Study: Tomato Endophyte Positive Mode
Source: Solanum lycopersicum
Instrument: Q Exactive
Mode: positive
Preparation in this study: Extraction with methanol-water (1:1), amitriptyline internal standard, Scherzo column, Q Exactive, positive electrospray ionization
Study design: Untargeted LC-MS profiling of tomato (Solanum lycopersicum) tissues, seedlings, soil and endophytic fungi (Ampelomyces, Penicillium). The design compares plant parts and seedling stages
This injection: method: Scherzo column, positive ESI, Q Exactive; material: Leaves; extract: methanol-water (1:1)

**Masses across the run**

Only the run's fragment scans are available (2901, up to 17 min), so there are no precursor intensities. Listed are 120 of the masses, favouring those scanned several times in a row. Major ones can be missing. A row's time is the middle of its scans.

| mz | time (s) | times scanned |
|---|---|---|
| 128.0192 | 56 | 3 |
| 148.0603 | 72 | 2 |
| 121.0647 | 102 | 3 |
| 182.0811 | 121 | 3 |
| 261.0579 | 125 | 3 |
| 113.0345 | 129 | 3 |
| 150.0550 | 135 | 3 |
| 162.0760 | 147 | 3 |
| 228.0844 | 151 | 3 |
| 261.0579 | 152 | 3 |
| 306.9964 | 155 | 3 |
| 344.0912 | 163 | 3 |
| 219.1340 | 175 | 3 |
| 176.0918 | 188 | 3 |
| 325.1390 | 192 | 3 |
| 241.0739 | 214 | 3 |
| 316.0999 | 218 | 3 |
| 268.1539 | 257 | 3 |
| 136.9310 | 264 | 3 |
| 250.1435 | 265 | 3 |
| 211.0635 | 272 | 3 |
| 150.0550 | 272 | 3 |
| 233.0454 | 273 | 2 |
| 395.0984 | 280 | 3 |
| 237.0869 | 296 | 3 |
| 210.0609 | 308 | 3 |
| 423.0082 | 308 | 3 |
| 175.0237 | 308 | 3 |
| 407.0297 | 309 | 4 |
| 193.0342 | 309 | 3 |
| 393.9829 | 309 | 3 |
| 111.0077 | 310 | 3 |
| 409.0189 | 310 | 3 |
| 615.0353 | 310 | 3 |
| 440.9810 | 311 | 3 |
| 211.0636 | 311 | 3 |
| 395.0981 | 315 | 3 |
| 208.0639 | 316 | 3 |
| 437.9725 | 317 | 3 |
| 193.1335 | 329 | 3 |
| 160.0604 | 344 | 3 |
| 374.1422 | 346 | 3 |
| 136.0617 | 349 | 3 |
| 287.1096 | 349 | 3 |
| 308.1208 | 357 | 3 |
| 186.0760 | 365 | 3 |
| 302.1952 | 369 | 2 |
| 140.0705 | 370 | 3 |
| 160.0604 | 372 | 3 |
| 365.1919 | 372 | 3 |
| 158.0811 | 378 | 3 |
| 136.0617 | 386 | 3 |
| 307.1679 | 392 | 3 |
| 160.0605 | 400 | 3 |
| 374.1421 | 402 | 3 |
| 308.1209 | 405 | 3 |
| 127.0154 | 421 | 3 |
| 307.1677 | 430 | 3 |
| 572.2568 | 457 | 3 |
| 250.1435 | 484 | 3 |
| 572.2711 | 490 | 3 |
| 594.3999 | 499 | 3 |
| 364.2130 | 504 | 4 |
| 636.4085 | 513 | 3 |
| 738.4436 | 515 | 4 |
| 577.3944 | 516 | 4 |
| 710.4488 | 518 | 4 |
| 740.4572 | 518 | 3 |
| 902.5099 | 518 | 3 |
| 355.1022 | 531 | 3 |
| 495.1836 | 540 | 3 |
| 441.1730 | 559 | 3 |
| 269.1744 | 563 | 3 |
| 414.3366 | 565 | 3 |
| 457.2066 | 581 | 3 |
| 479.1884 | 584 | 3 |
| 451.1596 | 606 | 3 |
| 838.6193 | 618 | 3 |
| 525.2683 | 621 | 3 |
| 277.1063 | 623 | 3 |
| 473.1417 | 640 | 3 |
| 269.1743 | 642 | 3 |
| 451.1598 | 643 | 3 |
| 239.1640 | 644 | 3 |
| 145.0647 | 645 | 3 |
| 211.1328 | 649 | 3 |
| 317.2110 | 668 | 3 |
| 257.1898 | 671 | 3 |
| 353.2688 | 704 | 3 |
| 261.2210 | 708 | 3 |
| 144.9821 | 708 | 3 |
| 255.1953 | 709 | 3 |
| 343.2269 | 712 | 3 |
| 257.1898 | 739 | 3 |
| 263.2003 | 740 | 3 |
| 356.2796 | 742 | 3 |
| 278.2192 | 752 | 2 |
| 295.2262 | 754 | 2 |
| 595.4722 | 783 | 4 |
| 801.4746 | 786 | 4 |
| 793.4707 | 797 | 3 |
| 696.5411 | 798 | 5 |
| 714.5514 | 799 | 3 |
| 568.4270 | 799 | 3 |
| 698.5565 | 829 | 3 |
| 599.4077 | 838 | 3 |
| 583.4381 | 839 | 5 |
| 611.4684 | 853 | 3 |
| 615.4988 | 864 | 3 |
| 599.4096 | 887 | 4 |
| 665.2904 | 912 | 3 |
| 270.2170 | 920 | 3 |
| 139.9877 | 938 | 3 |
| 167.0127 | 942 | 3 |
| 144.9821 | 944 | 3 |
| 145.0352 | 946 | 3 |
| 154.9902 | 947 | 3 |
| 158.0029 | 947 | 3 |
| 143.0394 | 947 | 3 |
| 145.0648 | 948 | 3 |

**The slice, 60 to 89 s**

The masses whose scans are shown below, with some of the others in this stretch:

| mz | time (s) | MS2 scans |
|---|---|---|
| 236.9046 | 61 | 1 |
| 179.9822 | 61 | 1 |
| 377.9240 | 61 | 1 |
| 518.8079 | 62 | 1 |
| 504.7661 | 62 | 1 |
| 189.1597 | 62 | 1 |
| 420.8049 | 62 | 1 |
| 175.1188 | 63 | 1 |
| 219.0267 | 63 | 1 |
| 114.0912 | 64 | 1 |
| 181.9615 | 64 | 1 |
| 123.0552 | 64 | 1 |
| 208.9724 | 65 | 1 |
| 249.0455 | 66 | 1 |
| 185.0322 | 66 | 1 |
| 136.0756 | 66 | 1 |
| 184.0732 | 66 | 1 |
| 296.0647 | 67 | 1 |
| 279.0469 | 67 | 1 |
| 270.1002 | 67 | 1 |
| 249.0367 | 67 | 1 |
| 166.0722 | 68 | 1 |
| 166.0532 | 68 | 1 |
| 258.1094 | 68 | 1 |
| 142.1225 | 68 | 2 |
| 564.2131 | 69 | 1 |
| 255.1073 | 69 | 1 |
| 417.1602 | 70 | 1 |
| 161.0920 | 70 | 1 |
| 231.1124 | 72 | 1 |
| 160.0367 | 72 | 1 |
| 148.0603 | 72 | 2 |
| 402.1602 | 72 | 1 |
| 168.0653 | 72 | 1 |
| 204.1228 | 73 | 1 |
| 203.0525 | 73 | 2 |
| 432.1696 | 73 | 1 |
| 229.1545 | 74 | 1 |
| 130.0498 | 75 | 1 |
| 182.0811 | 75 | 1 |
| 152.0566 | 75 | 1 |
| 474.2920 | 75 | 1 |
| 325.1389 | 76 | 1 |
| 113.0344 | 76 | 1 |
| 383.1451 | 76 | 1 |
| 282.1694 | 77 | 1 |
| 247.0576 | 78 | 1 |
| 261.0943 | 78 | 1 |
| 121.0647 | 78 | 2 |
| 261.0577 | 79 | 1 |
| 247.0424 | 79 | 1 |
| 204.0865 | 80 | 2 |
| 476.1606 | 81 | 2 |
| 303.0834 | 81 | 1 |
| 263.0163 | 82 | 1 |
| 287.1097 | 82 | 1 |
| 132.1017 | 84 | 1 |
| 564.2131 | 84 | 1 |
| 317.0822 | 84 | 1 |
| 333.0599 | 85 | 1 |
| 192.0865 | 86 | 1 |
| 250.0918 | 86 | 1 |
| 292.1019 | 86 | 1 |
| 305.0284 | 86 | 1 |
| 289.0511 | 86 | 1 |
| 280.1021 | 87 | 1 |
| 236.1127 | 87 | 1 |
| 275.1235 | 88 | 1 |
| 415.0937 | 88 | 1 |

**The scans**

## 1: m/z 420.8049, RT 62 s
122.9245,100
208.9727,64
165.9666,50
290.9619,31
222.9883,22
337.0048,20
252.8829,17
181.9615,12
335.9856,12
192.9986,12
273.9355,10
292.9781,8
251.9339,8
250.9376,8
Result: Likely inorganic or metal-containing ion.

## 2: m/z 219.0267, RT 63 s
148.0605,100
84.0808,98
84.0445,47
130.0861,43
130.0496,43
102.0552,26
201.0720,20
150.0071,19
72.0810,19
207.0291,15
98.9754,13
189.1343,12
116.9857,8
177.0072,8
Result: By mass alone: 130.0496 C5H8NO3+, 102.0552 C4H8NO2+, 84.0445 C4H6NO+.

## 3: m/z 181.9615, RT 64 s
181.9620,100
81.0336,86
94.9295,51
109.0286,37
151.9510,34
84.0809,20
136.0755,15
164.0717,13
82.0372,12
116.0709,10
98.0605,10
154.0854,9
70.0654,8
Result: Likely inorganic or metal-containing ion. A better scan would help confirm this.

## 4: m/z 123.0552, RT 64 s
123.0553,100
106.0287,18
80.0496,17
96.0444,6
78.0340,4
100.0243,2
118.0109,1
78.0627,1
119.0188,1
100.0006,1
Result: The ion is C6H7N2O+. Likely class: Pyridines and derivatives.
Peak assignments:
- 123.0553 precursor
- 106.0287 C6H4NO+ (NH3 lost)
- 96.0444 C5H6NO+ (HCN lost)
- 80.0496 C5H6N+ (HNCO lost)
- 78.0340 C5H4N+ (CH3NO lost)

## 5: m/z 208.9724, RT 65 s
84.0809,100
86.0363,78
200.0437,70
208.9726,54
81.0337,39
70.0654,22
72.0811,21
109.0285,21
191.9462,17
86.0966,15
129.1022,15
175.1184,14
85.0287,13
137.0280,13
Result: Likely inorganic or metal-containing ion. A better scan would help confirm this.

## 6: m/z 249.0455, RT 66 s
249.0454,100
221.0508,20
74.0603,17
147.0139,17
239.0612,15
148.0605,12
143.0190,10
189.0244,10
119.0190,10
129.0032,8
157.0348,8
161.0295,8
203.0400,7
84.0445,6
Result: Precursor loses CO to 221.0508, CH2O2 to 203.0400, C2H4O2 to 189.0244.

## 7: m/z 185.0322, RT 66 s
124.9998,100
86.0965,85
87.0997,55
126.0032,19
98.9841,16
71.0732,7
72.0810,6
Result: Tentative composition C5H10KN2O3+. This ion alone may not settle the call.

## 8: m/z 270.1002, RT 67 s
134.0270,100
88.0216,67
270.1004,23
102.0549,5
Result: C9H20NO6S+; most likely C9H19NO6S as [M+H]+. No structure assigned. Likely class: Carboxylic acids and derivatives.
Chance of each structure for C9H19NO6S [M+H]+:
- NC(CCSCC(O)C(O)C(O)CO)C(=O)O (in silico) (18%)
- not listed (82%)
Peak assignments:
- 270.1004 precursor
- 134.0270 C4H8NO2S+
- 102.0549 C4H8NO2+
- 88.0216 C3H6NS+

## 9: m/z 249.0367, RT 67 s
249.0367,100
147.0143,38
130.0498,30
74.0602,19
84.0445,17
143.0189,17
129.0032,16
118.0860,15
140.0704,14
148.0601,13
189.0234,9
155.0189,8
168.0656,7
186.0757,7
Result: Tentative composition C10H10NaO6+. This ion alone may not settle the call. Much of the strong signal is not assigned to this ion.

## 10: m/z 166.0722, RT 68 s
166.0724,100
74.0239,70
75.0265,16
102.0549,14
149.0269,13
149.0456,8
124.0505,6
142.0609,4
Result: C6H8N5O+; most likely C6H7N5O as [M+H]+. No structure assigned.

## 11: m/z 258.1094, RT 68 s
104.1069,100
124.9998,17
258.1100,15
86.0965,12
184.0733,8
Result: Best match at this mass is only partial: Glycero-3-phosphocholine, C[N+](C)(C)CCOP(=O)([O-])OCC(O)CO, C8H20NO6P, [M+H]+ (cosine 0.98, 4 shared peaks). Ranked ion formulas (unconfirmed): C8H21NO6P+, score 0.38; C10H21KNO4+, score 0.09. By mass alone: 104.1069 C5H14NO+, 86.0965 C5H12N+.

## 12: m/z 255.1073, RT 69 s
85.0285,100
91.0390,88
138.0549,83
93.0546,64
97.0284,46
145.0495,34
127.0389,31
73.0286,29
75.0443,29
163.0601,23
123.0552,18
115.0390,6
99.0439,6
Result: [M+H]+ of C9H18O8; a weak lead is OCC(O)COC1OC(CO)C(O)C(O)C1O or something close to it.
Peak assignments:
- 163.0601 C6H11O5+ (C3H8O3 lost)
- 145.0495 C6H9O4+
- 127.0389 C6H7O3+
- 115.0390 C5H7O3+
- 99.0439 C5H7O2+
- 97.0284 C5H5O2+
- 93.0546 C3H9O3+
- 91.0390 C3H7O3+
- 85.0285 C4H5O2+
- 75.0443 C3H7O2+
- 73.0286 C3H5O2+

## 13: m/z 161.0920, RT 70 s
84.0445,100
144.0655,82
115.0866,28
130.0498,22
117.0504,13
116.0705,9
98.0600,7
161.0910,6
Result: Tentatively N5-methylglutamine, CNC(=O)CCC(N)C(=O)O (C6H12N2O3, [M+H]+). Likely class: Carboxylic acids and derivatives.
Chance of each structure for C6H12N2O3 [M+H]+:
- N5-methylglutamine, CNC(=O)CCC(N)C(=O)O (69%)
- not listed (31%)
Peak assignments:
- 161.0910 precursor
- 144.0655 C6H10NO3+ (NH3 lost)
- 130.0498 C5H8NO3+ (CH5N lost)
- 116.0705 C5H10NO2+ (CH3NO lost)
- 115.0866 C5H11N2O+ (CH2O2 lost)
- 98.0600 C5H8NO+ (CH5NO2 lost)
- 84.0445 C4H6NO+ (C2H7NO2 lost)

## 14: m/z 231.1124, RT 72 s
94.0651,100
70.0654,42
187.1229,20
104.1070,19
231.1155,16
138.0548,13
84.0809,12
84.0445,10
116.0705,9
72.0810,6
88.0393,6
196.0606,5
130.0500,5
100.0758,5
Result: C13H15N2O2+; most likely C13H14N2O2 as [M+H]+. No structure assigned.
Peak assignments:
- 231.1155 precursor
- 187.1229 C12H15N2+ (CO2 lost)
- 138.0548 C7H8NO2+ (C6H7N lost)
- 116.0705 C5H10NO2+
- 100.0758 C5H10NO+
- 94.0651 C6H8N+
- 88.0393 C3H6NO2+
- 84.0809 C5H10N+
- 84.0445 C4H6NO+
- 72.0810 C4H10N+
- 70.0654 C4H8N+

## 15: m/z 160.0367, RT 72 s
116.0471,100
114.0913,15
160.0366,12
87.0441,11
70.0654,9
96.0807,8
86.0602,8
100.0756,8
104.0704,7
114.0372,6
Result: C7H7NNaO2+; most likely C7H7NO2 as [M+Na]+. No structure assigned. A better scan would help confirm this.
Chance of each structure for C7H7NO2 [M+Na]+:
- 2-Pyridylacetic acid, O=C(O)Cc1ccccn1 (11%)
- 6-methylpyridine-2-carboxylic acid, Cc1cccc(C(=O)O)n1 (5%)
- not listed (84%)
Peak assignments:
- 160.0366 precursor
- 116.0471 C6H7NNa+ (CO2 lost)

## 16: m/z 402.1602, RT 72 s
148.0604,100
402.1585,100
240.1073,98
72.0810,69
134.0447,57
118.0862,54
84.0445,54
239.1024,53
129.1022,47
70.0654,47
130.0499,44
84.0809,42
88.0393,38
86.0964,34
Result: Precursor loses C6H10O5 to 240.1073. By mass alone: 148.0604 C5H10NO4+, 130.0499 C5H8NO3+, 129.1022 C6H13N2O+, 118.0862 C5H12NO2+, 88.0393 C3H6NO2+, 86.0964 C5H12N+, 84.0809 C5H10N+, 84.0445 C4H6NO+, 72.0810 C4H10N+, 70.0654 C4H8N+.

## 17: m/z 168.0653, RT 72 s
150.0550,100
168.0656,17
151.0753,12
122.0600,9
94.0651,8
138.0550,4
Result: C8H10NO3+; most likely C8H9NO3 as [M+H]+. No structure assigned.
Chance of each structure for C8H9NO3 [M+H]+:
- Pyridoxal, Cc1ncc(CO)c(C=O)c1O (15%)
- not listed (85%)
Peak assignments:
- 168.0656 precursor
- 150.0550 C8H8NO2+ (H2O lost)
- 138.0550 C7H8NO2+ (CH2O lost)
- 122.0600 C7H8NO+ (CH2O2 lost)
- 94.0651 C6H8N+ (C2H2O3 lost)

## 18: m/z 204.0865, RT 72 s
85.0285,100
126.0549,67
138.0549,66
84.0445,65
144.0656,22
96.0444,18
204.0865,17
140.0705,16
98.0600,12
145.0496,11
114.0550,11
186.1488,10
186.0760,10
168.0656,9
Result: Tentatively N-acetylglucosamine, CC(=O)NC1C(O)OC(CO)C(O)C1O (C8H15NO6, [M+H-H2O]+). Likely class: Organooxygen compounds.
Chance of each structure:
- N-acetylglucosamine, CC(=O)NC1C(O)OC(CO)C(O)C1O as [M+H-H2O]+ (56%)
- N-Acetyl-glucopyranosylamine, CC(=O)NC1OC(CO)C(O)C(O)C1O as [M+H-H2O]+ (9%)
- CC1=NC2C(O1)OC(CO)C(O)C2O as [M+H]+ (3%)
- not listed (32%)
Peak assignments:
- 204.0865 precursor
- 186.0760 C8H12NO4+ (H2O lost)
- 168.0656 C8H10NO3+ (2 H2O lost)
- 145.0496 C6H9O4+ (C2H5NO lost)
- 144.0656 C6H10NO3+ (C2H4O2 lost)
- 140.0705 C7H10NO2+ (CH2O2 + H2O lost)
- 138.0549 C7H8NO2+
- 126.0549 C6H8NO2+ (C2H6O3 lost)
- 114.0550 C5H8NO2+ (C3H6O3 lost)
- 98.0600 C5H8NO+
- 96.0444 C5H6NO+
- 85.0285 C4H5O2+
- 84.0445 C4H6NO+

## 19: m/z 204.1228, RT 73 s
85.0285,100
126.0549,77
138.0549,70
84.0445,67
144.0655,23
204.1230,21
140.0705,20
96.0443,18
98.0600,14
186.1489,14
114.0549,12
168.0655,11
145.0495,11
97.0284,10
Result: [M]+ of C9H18NO4; a weak lead is Acetylcarnitine, CC(=O)OC(CC(=O)O)C[N+](C)(C)C or something close to it.
Peak assignments:
- 204.1230 precursor
- 145.0495 C6H9O4+ (C3H9N lost)
- 144.0655 C6H10NO3+ (C3H8O lost)
- 140.0705 C7H10NO2+
- 138.0549 C7H8NO2+
- 126.0549 C6H8NO2+
- 114.0549 C5H8NO2+ (C4H10O2 lost)
- 98.0600 C5H8NO+
- 97.0284 C5H5O2+
- 96.0443 C5H6NO+
- 85.0285 C4H5O2+
- 84.0445 C4H6NO+

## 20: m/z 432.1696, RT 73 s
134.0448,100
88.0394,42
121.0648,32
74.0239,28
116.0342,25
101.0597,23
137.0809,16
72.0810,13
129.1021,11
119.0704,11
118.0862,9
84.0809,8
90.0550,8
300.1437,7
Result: Ranked ion formulas (unconfirmed): C20H26N5O4S+, score 0.52. Top candidate: [M+H]+ of C20H25N5O4S. Assuming C20H26N5O4S+: fragment formulas: 137.0809 C5H13O4+, 134.0448 C4H8NO4+, 129.1021 C6H13N2O+, 121.0648 C8H9O+, 119.0704 C5H11O3+, 118.0862 C5H12NO2+, 116.0342 C4H6NO3+, 101.0597 C5H9O2+, 90.0550 C3H8NO2+, 88.0394 C3H6NO2+, 84.0809 C5H10N+, 74.0239 C2H4NO2+, 72.0810 C4H10N+.

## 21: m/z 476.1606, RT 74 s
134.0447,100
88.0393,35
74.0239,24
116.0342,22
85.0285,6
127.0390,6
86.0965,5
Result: Ranked ion formulas (unconfirmed): C29H22N3O4+, score 0.13. By mass alone: 127.0390 C6H7O3+, 116.0342 C4H6NO3+, 88.0393 C3H6NO2+, 86.0965 C5H12N+, 85.0285 C4H5O2+, 74.0239 C2H4NO2+.

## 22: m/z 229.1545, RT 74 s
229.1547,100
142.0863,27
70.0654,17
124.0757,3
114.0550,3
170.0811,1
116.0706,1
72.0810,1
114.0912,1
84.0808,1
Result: Tentatively Tmap, CC(C(=O)N1CCCC1C(=O)[O-])[N+](C)(C)C (C11H21N2O3, [M]+). Likely class: Carboxylic acids and derivatives.
Chance of each structure for C11H20N2O3 [M]+:
- Tmap, CC(C(=O)N1CCCC1C(=O)[O-])[N+](C)(C)C (68%)
- not listed (32%)
Peak assignments:
- 229.1547 precursor
- 170.0811 C8H12NO3+ (C3H9N lost)
- 142.0863 C7H12NO2+ (C4H9NO lost)
- 124.0757 C7H10NO+
- 116.0706 C5H10NO2+
- 114.0912 C6H12NO+
- 114.0550 C5H8NO2+
- 84.0808 C5H10N+
- 72.0810 C4H10N+
- 70.0654 C4H8N+

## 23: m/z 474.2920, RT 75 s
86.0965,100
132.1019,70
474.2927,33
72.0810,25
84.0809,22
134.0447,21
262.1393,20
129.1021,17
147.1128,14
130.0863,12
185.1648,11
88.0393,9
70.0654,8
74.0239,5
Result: C21H40N5O7+; most likely C21H39N5O7 as [M+H]+. No structure assigned.
Chance of each structure for C21H39N5O7 [M+H]+:
- CC(C)CC(NC(=O)C(N)C(C)C)C(=O)NC(CC(=O)O)C(=O)NC(CCCCN)C(=O)O (in silico) (10%)
- CCC(C)C(NC(=O)C(N)C(C)C)C(=O)NC(CC(=O)O)C(=O)NC(CCCCN)C(=O)O (in silico) (5%)
- not listed (85%)
Peak assignments:
- 474.2927 precursor
- 262.1393 C10H20N3O5+
- 185.1648 C10H21N2O+
- 147.1128 C6H15N2O2+
- 134.0447 C4H8NO4+
- 132.1019 C6H14NO2+
- 130.0863 C6H12NO2+
- 129.1021 C6H13N2O+
- 88.0393 C3H6NO2+
- 86.0965 C5H12N+
- 84.0809 C5H10N+
- 74.0239 C2H4NO2+
- 72.0810 C4H10N+
- 70.0654 C4H8N+

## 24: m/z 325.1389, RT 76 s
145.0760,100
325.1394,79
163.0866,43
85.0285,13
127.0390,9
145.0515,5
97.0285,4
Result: C15H21N2O6+; most likely C15H20N2O6 as [M+H]+. No structure assigned.
Chance of each structure for C15H20N2O6 [M+H]+:
- Cc1ccc2nc(COC3OC(CO)C(O)C(O)C3O)[nH]c2c1 (in silico) (14%)
- not listed (86%)
Peak assignments:
- 325.1394 precursor
- 163.0866 C9H11N2O+
- 145.0760 C9H9N2+
- 127.0390 C6H7O3+
- 97.0285 C5H5O2+
- 85.0285 C4H5O2+

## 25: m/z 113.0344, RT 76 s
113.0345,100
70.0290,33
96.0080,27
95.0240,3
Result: Likely Uracil, O=c1cc[nH]c(=O)[nH]1 (C4H4N2O2, [M+H]+). Likely class: Diazines.
Chance of each structure for C4H4N2O2 [M+H]+:
- Uracil, O=c1cc[nH]c(=O)[nH]1 (80%)
- not listed (20%)
Peak assignments:
- 113.0345 precursor
- 96.0080 C4H2NO2+ (NH3 lost)
- 95.0240 C4H3N2O+ (H2O lost)
- 70.0290 C3H4NO+ (HNCO lost)

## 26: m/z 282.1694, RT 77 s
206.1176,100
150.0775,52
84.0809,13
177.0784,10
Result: C15H24NO4+; most likely C15H23NO4 as [M+H]+. No structure assigned.
Peak assignments:
- 206.1176 C12H16NO2+ (C3H8O2 lost)
- 84.0809 C5H10N+

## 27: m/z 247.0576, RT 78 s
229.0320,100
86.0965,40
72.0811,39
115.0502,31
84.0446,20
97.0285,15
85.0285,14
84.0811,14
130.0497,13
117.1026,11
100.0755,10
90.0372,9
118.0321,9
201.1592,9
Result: By mass alone: 130.0497 C5H8NO3+, 115.0502 C4H7N2O2+, 100.0755 C5H10NO+, 97.0285 C5H5O2+, 86.0965 C5H12N+, 85.0285 C4H5O2+, 84.0811 C5H10N+, 84.0446 C4H6NO+, 72.0811 C4H10N+.

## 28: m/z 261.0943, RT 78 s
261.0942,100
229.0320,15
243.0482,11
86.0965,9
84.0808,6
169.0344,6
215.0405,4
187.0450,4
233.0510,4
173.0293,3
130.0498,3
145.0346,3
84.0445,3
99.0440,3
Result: By mass alone: 130.0498 C5H8NO3+, 99.0440 C5H7O2+, 86.0965 C5H12N+, 84.0808 C5H10N+, 84.0445 C4H6NO+.

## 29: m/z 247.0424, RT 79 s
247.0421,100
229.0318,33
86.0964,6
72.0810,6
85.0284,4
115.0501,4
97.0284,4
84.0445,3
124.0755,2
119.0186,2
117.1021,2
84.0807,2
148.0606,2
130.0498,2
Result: Ranked ion formulas (unconfirmed): C5H15N2O5S2+, score 0.18. Precursor loses H2O to 229.0318. By mass alone: 115.0501 C4H7N2O2+, 97.0284 C5H5O2+, 85.0284 C4H5O2+, 84.0445 C4H6NO+.

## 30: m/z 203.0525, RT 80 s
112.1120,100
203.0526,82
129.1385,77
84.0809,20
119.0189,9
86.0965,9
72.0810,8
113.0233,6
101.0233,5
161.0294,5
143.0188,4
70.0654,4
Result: No confident match or formula.

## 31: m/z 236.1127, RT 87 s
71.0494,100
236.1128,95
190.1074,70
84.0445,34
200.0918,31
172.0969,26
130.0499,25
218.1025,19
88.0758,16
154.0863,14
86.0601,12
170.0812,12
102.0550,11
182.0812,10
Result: C9H18NO6+; most likely C9H17NO6 as [M+H]+. No structure assigned. Likely class: Carboxylic acids and derivatives.
Peak assignments:
- 236.1128 precursor
- 218.1025 C9H16NO5+ (H2O lost)
- 200.0918 C9H14NO4+ (2 H2O lost)
- 190.1074 C8H16NO4+ (CH2O2 lost)
- 182.0812 C9H12NO3+ (3 H2O lost)
- 172.0969 C8H14NO3+ (CH2O2 + H2O lost)
- 170.0812 C8H12NO3+
- 154.0863 C8H12NO2+
- 130.0499 C5H8NO3+
- 102.0550 C4H8NO2+
- 88.0758 C4H10NO+
- 86.0601 C4H8NO+
- 84.0445 C4H6NO+
- 71.0494 C4H7O+

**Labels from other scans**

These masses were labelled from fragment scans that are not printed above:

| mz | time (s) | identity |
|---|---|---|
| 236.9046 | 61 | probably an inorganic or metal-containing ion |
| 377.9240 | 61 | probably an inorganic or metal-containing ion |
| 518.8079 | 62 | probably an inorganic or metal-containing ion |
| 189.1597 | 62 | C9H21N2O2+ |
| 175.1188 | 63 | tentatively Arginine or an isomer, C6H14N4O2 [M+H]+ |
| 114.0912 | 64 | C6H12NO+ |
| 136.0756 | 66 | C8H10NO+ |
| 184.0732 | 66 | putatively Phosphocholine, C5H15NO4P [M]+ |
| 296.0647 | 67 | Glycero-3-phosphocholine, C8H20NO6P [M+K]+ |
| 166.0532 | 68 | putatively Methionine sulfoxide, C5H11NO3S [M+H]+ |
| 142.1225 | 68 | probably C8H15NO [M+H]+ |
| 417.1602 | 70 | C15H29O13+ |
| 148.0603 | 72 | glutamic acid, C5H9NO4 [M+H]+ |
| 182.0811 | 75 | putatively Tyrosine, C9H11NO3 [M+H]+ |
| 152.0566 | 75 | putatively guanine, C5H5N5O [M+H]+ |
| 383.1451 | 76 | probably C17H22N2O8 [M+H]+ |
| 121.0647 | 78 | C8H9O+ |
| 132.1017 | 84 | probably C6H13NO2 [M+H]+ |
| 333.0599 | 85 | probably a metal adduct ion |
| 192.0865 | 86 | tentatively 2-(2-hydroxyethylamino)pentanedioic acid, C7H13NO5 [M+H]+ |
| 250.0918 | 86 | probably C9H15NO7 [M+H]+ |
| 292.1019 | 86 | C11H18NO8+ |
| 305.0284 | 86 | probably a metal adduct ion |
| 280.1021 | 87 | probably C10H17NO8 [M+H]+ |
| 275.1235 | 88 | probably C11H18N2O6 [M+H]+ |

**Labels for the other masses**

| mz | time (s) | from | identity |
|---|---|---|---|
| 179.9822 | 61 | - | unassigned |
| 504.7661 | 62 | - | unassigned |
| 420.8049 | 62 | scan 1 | probably an inorganic or metal-containing ion |
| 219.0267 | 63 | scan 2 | unassigned |
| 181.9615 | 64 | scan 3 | probably an inorganic or metal-containing ion |
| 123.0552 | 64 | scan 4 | C6H7N2O+ |
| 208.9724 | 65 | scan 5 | probably an inorganic or metal-containing ion |
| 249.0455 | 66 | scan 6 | unassigned |
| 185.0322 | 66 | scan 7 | tentatively C5H10KN2O3+ |
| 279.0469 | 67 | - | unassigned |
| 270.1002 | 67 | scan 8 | probably C9H19NO6S [M+H]+ |
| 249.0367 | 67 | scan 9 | tentatively C10H10NaO6+ (the spectrum may be mixed) |
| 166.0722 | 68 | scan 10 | probably C6H7N5O [M+H]+ |
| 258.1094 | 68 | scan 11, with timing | probably [M+H]+ of the molecule that gives 296.0647 (Glycero-3-phosphocholine) |
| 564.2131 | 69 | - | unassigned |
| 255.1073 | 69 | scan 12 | tentatively OCC(O)COC1OC(CO)C(O)C(O)C1O or an isomer, C9H18O8 [M+H]+ |
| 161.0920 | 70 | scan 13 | tentatively N5-methylglutamine, C6H12N2O3 [M+H]+ |
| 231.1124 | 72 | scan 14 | probably C13H14N2O2 [M+H]+ |
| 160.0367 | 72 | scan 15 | probably C7H7NO2 [M+Na]+ |
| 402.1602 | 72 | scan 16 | unassigned |
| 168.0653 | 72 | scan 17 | probably C8H9NO3 [M+H]+ |
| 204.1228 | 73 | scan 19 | tentatively Acetylcarnitine or an isomer, C9H18NO4 [M]+ |
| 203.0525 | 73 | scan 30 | unassigned |
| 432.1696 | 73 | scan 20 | unassigned |
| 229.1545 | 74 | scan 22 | tentatively Tmap, C11H21N2O3 [M]+ |
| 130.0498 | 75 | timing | probably [M+H-H2O]+ of the molecule that gives 148.0603 (glutamic acid) |
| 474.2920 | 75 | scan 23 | probably C21H39N5O7 [M+H]+ |
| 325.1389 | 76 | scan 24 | probably C15H20N2O6 [M+H]+ |
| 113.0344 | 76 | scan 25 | likely Uracil, C4H4N2O2 [M+H]+ |
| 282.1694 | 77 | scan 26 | probably C15H23NO4 [M+H]+ |
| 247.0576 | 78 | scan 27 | unassigned |
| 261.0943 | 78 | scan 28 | unassigned |
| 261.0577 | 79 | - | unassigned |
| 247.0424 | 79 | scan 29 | unassigned |
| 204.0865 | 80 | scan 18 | tentatively N-acetylglucosamine, C8H15NO6 [M+H-H2O]+ |
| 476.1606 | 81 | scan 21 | unassigned |
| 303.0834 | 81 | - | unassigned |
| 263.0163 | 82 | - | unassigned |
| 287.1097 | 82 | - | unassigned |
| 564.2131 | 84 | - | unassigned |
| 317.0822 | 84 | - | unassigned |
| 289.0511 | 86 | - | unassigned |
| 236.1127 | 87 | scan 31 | probably C9H17NO6 [M+H]+ |
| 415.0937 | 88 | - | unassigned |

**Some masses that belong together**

- At 67 s, 2 masses probably come from one molecule, Glycero-3-phosphocholine (C8H20NO6P): 296.0647 [M+K]+ and 258.1094 [M+H]+.
- At 72 s, 2 masses probably come from one molecule, glutamic acid (C5H9NO4): 148.0603 [M+H]+ and 130.0498 [M+H-H2O]+.